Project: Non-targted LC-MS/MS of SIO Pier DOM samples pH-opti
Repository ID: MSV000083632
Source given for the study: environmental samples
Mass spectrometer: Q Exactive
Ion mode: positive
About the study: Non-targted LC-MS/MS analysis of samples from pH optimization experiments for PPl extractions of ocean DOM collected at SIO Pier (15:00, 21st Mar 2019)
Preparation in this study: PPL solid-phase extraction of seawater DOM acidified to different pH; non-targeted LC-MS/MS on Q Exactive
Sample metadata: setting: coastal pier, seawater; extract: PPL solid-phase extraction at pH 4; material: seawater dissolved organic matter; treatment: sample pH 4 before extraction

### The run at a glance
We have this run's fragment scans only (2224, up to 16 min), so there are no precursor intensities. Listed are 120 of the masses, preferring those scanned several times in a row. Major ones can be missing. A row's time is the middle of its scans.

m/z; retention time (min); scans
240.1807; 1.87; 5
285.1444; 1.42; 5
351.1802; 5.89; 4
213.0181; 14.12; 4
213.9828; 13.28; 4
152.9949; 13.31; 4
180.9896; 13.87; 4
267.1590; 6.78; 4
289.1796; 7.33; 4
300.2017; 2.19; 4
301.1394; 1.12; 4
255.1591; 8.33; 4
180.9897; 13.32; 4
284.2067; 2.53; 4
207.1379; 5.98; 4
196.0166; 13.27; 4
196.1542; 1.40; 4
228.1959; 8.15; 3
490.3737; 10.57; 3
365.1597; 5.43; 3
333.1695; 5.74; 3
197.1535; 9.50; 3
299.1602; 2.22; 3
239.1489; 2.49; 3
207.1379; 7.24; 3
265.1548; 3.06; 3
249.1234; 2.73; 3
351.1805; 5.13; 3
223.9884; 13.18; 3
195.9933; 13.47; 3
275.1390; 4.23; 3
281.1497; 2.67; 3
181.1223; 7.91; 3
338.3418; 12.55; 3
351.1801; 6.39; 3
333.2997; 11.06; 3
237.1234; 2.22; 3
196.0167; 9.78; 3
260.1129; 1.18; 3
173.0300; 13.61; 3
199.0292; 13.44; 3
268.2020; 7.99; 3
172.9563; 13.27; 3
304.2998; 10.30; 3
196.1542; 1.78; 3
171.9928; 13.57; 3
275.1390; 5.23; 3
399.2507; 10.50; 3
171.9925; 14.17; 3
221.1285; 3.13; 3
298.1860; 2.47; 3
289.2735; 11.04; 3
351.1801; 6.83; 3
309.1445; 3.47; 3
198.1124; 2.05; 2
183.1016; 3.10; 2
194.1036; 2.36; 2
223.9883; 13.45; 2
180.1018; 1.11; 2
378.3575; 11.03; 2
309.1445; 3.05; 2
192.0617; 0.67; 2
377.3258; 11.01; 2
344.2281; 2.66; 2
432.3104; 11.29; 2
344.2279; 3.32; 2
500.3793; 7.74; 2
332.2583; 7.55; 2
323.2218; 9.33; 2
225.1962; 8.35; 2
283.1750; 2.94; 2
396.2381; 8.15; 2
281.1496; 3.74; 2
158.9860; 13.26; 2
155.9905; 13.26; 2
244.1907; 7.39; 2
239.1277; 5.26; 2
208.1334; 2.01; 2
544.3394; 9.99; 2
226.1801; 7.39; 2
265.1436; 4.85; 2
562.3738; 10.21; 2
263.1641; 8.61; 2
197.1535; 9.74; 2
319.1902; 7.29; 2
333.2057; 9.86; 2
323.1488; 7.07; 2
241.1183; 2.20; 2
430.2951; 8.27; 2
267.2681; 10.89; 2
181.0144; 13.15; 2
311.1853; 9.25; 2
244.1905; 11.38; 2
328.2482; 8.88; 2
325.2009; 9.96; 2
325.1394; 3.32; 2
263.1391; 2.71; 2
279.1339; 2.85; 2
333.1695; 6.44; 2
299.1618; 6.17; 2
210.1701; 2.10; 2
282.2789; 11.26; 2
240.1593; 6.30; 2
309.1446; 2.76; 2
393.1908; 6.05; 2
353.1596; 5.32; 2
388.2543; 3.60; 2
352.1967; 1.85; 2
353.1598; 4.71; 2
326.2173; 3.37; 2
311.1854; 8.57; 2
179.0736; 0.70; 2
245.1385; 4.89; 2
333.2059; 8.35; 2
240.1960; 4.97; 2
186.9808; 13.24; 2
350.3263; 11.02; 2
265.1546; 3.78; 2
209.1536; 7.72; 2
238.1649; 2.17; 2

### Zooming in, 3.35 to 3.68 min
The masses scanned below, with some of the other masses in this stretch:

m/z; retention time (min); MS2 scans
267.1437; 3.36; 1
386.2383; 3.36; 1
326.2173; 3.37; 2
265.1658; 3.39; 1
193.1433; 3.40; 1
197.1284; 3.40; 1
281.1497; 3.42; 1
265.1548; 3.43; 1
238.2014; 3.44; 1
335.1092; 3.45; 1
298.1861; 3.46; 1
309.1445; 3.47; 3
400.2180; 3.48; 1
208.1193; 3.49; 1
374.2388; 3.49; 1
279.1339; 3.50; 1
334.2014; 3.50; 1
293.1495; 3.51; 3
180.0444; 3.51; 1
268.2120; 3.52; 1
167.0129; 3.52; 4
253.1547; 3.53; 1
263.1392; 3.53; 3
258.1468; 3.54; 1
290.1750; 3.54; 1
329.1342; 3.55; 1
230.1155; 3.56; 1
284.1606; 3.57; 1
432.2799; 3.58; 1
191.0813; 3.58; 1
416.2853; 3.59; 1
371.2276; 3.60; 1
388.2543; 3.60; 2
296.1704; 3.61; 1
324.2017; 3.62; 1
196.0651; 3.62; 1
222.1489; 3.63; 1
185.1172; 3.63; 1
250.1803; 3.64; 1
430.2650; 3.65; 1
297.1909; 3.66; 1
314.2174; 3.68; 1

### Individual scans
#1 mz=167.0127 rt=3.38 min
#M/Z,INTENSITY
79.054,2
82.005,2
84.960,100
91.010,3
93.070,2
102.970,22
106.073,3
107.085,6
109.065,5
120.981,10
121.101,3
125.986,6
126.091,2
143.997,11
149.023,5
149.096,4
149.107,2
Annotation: Reads as inorganic or metal-containing ion.

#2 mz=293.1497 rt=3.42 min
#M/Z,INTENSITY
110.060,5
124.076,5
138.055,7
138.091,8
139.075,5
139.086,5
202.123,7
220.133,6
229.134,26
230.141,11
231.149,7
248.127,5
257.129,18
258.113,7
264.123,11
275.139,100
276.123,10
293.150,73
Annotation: The ion is C15H21N2O4+.
Annotated peaks: 110.060 C6H8NO+; 124.076 C7H10NO+; 138.055 C7H8NO2+; 138.091 C8H12NO+; 139.075 C8H11O2+; 139.086 C7H11N2O+; 202.123 C13H16NO+; 220.133 C13H18NO2+; 229.134 C14H17N2O+; 230.141 C14H18N2O+•; 231.149 C14H19N2O+; 248.127 C14H18NO3+; 257.129 C15H17N2O2+; 258.113 C15H16NO3+; 264.123 C14H18NO4+; 275.139 C15H19N2O3+; 276.123 C15H18NO4+; 293.150 precursor

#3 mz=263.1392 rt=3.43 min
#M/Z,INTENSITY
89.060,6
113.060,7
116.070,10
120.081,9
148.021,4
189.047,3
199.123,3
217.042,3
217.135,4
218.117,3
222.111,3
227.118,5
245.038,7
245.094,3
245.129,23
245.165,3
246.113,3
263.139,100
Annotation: Tentative composition C14H19N2O3+.
Annotated peaks: 113.060 C6H9O2+; 116.070 C5H10NO2+; 120.081 C8H10N+; 199.123 C13H15N2+; 218.117 C13H16NO2+; 227.118 C14H15N2O+; 245.129 C14H17N2O2+; 246.113 C14H16NO3+; 263.139 precursor

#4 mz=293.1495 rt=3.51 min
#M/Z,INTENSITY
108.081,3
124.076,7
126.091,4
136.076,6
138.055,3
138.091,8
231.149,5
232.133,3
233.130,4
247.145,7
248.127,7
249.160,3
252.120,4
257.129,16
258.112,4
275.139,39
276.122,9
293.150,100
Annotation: The ion is C15H21N2O4+.
Annotated peaks: 108.081 C7H10N+; 124.076 C7H10NO+; 126.091 C7H12NO+; 136.076 C8H10NO+; 138.055 C7H8NO2+; 138.091 C8H12NO+; 231.149 C14H19N2O+; 232.133 C14H18NO2+; 247.145 C14H19N2O2+; 249.160 C14H21N2O2+; 257.129 C15H17N2O2+; 258.112 C15H16NO3+; 275.139 C15H19N2O3+; 276.122 C15H18NO4+; 293.150 precursor

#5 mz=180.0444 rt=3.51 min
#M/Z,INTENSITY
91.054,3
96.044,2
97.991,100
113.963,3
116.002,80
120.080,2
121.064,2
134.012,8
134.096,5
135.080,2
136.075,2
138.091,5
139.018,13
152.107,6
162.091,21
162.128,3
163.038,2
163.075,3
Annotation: Reads as calcium adduct ion (CaC6H10N3O+).

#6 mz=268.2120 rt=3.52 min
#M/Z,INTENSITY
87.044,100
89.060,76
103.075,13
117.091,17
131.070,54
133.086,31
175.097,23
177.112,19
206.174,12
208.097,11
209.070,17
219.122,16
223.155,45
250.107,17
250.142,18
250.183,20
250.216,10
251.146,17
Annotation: Tentative composition C12H30NO5+. The call may need more than this one scan.
Annotated peaks: 87.044 C4H7O2+; 89.060 C4H9O2+; 103.075 C5H11O2+; 117.091 C6H13O2+; 131.070 C6H11O3+; 133.086 C6H13O3+; 206.174 C10H24NO3+; 223.155 C10H23O5+

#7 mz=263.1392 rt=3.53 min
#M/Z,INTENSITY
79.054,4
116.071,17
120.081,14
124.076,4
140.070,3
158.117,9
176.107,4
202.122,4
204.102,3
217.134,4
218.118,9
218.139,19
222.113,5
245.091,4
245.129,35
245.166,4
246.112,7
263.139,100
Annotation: Ion C14H19N2O3+, likely [M+H]+ of C14H18N2O3; structure open.
Annotated peaks: 79.054 C6H7+; 116.071 C5H10NO2+; 120.081 C8H10N+; 124.076 C7H10NO+; 140.070 C7H10NO2+; 158.117 C8H16NO2+; 176.107 C11H14NO+; 202.122 C13H16NO+; 204.102 C12H14NO2+; 217.134 C13H17N2O+; 218.118 C13H16NO2+; 222.113 C12H16NO3+; 245.129 C14H17N2O2+; 246.112 C14H16NO3+; 263.139 precursor

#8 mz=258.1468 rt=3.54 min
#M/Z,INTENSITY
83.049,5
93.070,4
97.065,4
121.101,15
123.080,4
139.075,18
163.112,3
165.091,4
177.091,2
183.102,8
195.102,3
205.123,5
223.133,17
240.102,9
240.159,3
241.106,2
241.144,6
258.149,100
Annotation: Small ions: 163.112 C11H15O+, 139.075 C8H11O2+, 123.080 C8H11O+, 121.101 C9H13+, 97.065 C6H9O+, 93.070 C7H9+, 83.049 C5H7O+. Formula: undetermined. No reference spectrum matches.

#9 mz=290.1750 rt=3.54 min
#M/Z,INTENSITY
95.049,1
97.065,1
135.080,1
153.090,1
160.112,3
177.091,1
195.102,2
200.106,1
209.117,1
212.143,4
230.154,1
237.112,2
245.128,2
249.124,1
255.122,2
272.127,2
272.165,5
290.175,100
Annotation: The ion is C17H24NO3+.
Annotated peaks: 95.049 C6H7O+; 97.065 C6H9O+; 135.080 C9H11O+; 153.090 C9H13O2+; 160.112 C11H14N+; 177.091 C11H13O2+; 195.102 C11H15O3+; 200.106 C13H14NO+; 209.117 C12H17O3+; 212.143 C15H18N+; 230.154 C15H20NO+; 290.175 precursor

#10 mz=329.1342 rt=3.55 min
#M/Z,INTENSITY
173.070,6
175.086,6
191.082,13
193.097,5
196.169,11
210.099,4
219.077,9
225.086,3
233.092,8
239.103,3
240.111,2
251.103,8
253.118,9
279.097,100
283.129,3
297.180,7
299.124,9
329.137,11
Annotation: Ion C14H21N2O7+, likely [M+H]+ of C14H20N2O7; structure open.
Annotated peaks: 173.070 C10H9N2O+; 175.086 C10H11N2O+; 191.082 C10H11N2O2+; 193.097 C10H13N2O2+; 219.077 C11H11N2O3+; 233.092 C12H13N2O3+; 251.103 C12H15N2O4+; 253.118 C12H17N2O4+; 279.097 C13H15N2O5+; 299.124 C13H19N2O6+; 329.137 precursor

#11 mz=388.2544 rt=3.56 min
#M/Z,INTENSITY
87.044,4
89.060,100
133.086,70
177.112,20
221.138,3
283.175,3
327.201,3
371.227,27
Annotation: C16H34O9, seen as [M+NH4]+; assigned to Octaethylene glycol, OCCOCCOCCOCCOCCOCCOCCOCCO. Class: Organooxygen compounds.
Ranked candidates for C16H34O9 [M+NH4]+: 0.91 Octaethylene glycol, OCCOCCOCCOCCOCCOCCOCCOCCO; 0.09 other
Annotated peaks: 87.044 C4H7O2+; 89.060 C4H9O2+ (*CCOCCO); 133.086 C6H13O3+ (*CCOCCOCCO); 177.112 C8H17O4+ (*CCOCCOCCOCCO); 371.227 C16H35O9+

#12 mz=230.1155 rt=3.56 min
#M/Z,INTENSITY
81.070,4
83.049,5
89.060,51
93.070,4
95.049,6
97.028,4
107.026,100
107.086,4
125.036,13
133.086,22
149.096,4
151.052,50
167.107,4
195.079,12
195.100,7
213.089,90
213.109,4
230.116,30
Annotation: Likely 2-[2-[2-(2-chloroethoxy)ethoxy]ethoxy]ethanol, OCCOCCOCCOCCCl (C8H17ClO4, [M+NH4]+). Class: Organooxygen compounds.
Ranked candidates for C8H17ClO4 [M+NH4]+: 0.71 2-[2-[2-(2-chloroethoxy)ethoxy]ethoxy]ethanol, OCCOCCOCCOCCCl; 0.29 other
Annotated peaks: 83.049 C5H7O+; 89.060 C4H9O2+ (*CCOCCO); 93.070 C7H9+; 95.049 C6H7O+; 107.026 C4H8ClO+ (*CCOCCCl); 125.036 C4H10ClO2+ (*OCCOCCCl); 133.086 C6H13O3+ (*CCOCCOCCO); 151.052 C6H12ClO2+ (*CCOCCOCCCl); 195.079 C8H16ClO3+; 213.089 C8H18ClO4+; 230.116 precursor

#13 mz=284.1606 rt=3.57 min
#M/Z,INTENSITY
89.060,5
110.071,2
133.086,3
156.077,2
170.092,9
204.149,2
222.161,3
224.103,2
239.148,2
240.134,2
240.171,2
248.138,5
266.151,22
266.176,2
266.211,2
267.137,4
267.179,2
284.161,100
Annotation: Tentative composition C13H22N3O4+.

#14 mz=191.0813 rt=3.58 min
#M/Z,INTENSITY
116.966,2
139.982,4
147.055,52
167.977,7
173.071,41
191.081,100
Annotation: The ion is C10H11N2O2+.
Ranked candidates for C10H10N2O2 [M+H]+: 0.10 3-(2-Hydroxyethyl)quinazolin-4(3H)-one, O=c1c2ccccc2ncn1CCO; 0.90 other
Annotated peaks: 147.055 C8H7N2O+; 173.071 C10H9N2O+; 191.081 precursor

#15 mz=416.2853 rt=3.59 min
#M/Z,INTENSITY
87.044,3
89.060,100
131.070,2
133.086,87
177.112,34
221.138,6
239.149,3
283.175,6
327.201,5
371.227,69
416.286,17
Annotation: Ion C18H42NO9+, likely [M+NH4]+ of C18H38O9; structure open. Class: Organooxygen compounds.
Ranked candidates for C18H38O9 [M+NH4]+: 0.41 3,6,9,12,15,18,21,24-octaoxahexacosan-1-ol, CCOCCOCCOCCOCCOCCOCCOCCOCCO; 0.59 other
Annotated peaks: 89.060 C4H9O2+; 133.086 C6H13O3+; 177.112 C8H17O4+; 221.138 C10H21O5+; 283.175 C12H27O7+; 327.201 C14H31O8+; 371.227 C16H35O9+; 416.286 precursor

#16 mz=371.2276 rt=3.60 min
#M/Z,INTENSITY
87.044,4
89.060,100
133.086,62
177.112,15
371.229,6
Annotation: Comes out with scan 11, and together they fit one molecule, C16H34O9, as [M+NH4]+ there and [M+H]+ here. That would make the ion C16H35O9+.
Annotated peaks: 89.060 C4H9O2+; 133.086 C6H13O3+; 177.112 C8H17O4+; 371.229 precursor

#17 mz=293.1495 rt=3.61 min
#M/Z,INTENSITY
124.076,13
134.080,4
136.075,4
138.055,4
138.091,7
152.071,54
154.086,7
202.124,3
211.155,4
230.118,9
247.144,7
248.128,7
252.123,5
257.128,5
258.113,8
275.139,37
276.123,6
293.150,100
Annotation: The ion is C15H21N2O4+.
Ranked candidates for C15H20N2O4 [M+H]+: 0.10 Epiderstatin, CC1CC(C)C(O)=NC1=CC(=O)CC1CC(=O)N=C(O)C1; 0.05 Bripiodionen, CC(C)C1OC(=C2C(=O)C(CC(N)=O)N=C2O)C=CC1C; 0.85 other
Annotated peaks: 124.076 C7H10NO+; 136.075 C8H10NO+; 138.055 C7H8NO2+; 138.091 C8H12NO+; 152.071 C8H10NO2+; 154.086 C8H12NO2+; 230.118 C14H16NO2+; 247.144 C14H19N2O2+; 248.128 C14H18NO3+; 252.123 C13H18NO4+; 257.128 C15H17N2O2+; 258.113 C15H16NO3+; 275.139 C15H19N2O3+; 276.123 C15H18NO4+; 293.150 precursor

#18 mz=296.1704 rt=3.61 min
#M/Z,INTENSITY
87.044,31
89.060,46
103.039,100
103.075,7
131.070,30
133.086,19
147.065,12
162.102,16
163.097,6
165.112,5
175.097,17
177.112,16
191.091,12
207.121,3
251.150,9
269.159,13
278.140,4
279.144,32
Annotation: [M+NH4]+ of C12H22O7; best candidate, uncertain: 1,4,7,10,13,16-hexaoxacyclooctadecan-2-one, O=C1COCCOCCOCCOCCOCCO1.
Ranked candidates for C12H22O7 [M+NH4]+: 0.66 1,4,7,10,13,16-hexaoxacyclooctadecan-2-one, O=C1COCCOCCOCCOCCOCCO1; 0.34 other
Annotated peaks: 87.044 C4H7O2+; 89.060 C4H9O2+; 103.039 C4H7O3+; 103.075 C5H11O2+; 131.070 C6H11O3+; 133.086 C6H13O3+; 147.065 C6H11O4+; 163.097 C7H15O4+; 165.112 C7H17O4+; 175.097 C8H15O4+; 177.112 C8H17O4+; 191.091 C8H15O5+; 269.159 C11H25O7+; 279.144 C12H23O7+

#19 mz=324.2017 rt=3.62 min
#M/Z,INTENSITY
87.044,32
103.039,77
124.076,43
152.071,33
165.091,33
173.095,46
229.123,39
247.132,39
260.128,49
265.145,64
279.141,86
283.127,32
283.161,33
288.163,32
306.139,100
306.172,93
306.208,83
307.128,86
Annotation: Small ions: 124.076 C7H10NO+, 103.039 C4H7O3+, 87.044 C4H7O2+. Formula: undetermined. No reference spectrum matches.

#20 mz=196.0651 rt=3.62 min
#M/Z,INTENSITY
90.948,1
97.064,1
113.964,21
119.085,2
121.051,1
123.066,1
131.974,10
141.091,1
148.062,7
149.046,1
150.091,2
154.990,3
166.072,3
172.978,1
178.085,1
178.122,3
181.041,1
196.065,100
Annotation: Ion C7H10N5S+, likely [M+H]+ of C7H9N5S; structure open.

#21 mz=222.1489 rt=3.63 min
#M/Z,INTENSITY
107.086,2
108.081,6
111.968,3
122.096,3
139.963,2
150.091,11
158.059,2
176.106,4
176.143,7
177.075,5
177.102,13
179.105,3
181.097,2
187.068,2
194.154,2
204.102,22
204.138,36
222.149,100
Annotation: The ion is C13H20NO2+. A better scan would help confirm this.
Annotated peaks: 107.086 C8H11+; 108.081 C7H10N+; 122.096 C8H12N+; 150.091 C9H12NO+; 176.143 C12H18N+; 194.154 C12H20NO+; 204.138 C13H18NO+; 222.149 precursor

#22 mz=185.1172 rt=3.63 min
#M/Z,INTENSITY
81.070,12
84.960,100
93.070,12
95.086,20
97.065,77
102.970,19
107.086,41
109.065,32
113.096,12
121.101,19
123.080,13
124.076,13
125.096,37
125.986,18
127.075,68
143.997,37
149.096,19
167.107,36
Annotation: The ion is C10H17O3+.
Annotated peaks: 81.070 C6H9+; 93.070 C7H9+; 95.086 C7H11+; 97.065 C6H9O+; 107.086 C8H11+; 109.065 C7H9O+; 113.096 C7H13O+; 121.101 C9H13+; 123.080 C8H11O+; 125.096 C8H13O+; 127.075 C7H11O2+; 149.096 C10H13O+; 167.107 C10H15O2+

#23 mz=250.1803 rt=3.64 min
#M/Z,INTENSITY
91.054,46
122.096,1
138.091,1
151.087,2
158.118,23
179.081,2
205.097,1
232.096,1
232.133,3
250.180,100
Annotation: Ion C15H24NO2+, likely [M]+ of C15H24NO2; structure open.
Ranked candidates: 0.21 C[N+](C)(CCCCCC(=O)O)Cc1ccccc1 as [M]+ (in silico); 0.03 8-(benzylamino)octanoic acid, O=C(O)CCCCCCCNCc1ccccc1 as [M+H]+; 0.76 other
Annotated peaks: 91.054 C7H7+; 158.118 C8H16NO2+; 250.180 precursor

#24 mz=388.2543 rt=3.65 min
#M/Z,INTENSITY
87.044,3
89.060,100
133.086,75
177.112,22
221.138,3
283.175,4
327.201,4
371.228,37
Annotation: C16H34O9, seen as [M+NH4]+; assigned to Octaethylene glycol, OCCOCCOCCOCCOCCOCCOCCOCCO. Class: Organooxygen compounds.
Ranked candidates for C16H34O9 [M+NH4]+: 0.92 Octaethylene glycol, OCCOCCOCCOCCOCCOCCOCCOCCO; 0.08 other
Annotated peaks: 89.060 C4H9O2+ (*CCOCCO); 133.086 C6H13O3+ (*CCOCCOCCO); 177.112 C8H17O4+ (*CCOCCOCCOCCO); 283.175 C12H27O7+ (*OCCOCCOCCOCCOCCOCCO); 327.201 C14H31O8+ (*OCCOCCOCCOCCOCCOCCOCCO); 371.228 C16H35O9+

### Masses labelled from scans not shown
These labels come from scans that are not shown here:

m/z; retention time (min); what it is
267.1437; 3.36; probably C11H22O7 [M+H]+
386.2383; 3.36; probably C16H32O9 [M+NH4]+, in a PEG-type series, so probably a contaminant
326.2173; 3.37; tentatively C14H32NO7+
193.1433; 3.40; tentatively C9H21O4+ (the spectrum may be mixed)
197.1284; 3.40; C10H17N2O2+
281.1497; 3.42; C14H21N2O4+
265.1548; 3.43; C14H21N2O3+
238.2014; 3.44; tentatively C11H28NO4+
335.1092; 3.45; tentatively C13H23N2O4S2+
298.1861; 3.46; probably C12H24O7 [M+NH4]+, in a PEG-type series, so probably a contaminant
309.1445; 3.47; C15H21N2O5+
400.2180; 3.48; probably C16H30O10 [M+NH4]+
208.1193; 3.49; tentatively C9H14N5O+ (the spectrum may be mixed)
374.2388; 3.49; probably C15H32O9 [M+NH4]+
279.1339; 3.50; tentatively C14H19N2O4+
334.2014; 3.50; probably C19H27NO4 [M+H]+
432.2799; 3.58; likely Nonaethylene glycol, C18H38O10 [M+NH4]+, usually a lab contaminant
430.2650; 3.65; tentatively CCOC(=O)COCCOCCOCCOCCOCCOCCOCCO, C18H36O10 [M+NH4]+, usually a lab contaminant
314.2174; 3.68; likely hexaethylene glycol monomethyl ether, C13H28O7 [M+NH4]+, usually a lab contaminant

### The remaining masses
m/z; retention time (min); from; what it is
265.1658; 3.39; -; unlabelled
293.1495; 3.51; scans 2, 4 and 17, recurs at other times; C15H21N2O4+ (perhaps background, or a peak's tail)
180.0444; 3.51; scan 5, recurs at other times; probably a calcium adduct ion (perhaps background, or a peak's tail)
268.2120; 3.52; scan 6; tentatively C12H30NO5+
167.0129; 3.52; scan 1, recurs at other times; probably an inorganic or metal-containing ion (perhaps background, or a peak's tail)
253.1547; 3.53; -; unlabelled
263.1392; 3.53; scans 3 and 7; probably C14H18N2O3 [M+H]+
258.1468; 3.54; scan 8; unlabelled
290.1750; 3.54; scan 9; C17H24NO3+
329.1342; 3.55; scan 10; probably C14H20N2O7 [M+H]+
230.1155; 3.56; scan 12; likely 2-[2-[2-(2-chloroethoxy)ethoxy]ethoxy]ethanol, C8H17ClO4 [M+NH4]+, usually a lab contaminant
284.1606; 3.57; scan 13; tentatively C13H22N3O4+
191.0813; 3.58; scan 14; C10H11N2O2+
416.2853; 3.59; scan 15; probably C18H38O9 [M+NH4]+, in a PEG-type series, so probably a contaminant
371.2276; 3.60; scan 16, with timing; probably [M+H]+ of the molecule that gives 388.2543 (Octaethylene glycol), usually a lab contaminant
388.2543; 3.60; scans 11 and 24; Octaethylene glycol, C16H34O9 [M+NH4]+, usually a lab contaminant
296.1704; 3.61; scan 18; tentatively 1,4,7,10,13,16-hexaoxacyclooctadecan-2-one, C12H22O7 [M+NH4]+, usually a lab contaminant
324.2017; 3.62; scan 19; unlabelled
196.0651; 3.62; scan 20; probably C7H9N5S [M+H]+
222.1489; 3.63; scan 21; probably C13H20NO2+
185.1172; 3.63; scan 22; C10H17O3+
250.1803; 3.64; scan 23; probably C15H24NO2 [M]+
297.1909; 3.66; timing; probably [M+H]+ of the molecule that gives 314.2174 (likely hexaethylene glycol monomethyl ether), usually a lab contaminant

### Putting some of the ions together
- At 3.60 min, 2 masses probably come from one molecule, Octaethylene glycol (C16H34O9), usually a lab contaminant: 388.2543 [M+NH4]+ and 371.2276 [M+H]+.
- At 3.68 min, 2 masses probably come from one molecule, likely hexaethylene glycol monomethyl ether (C13H28O7), usually a lab contaminant: 314.2174 [M+NH4]+ and 297.1909 [M+H]+.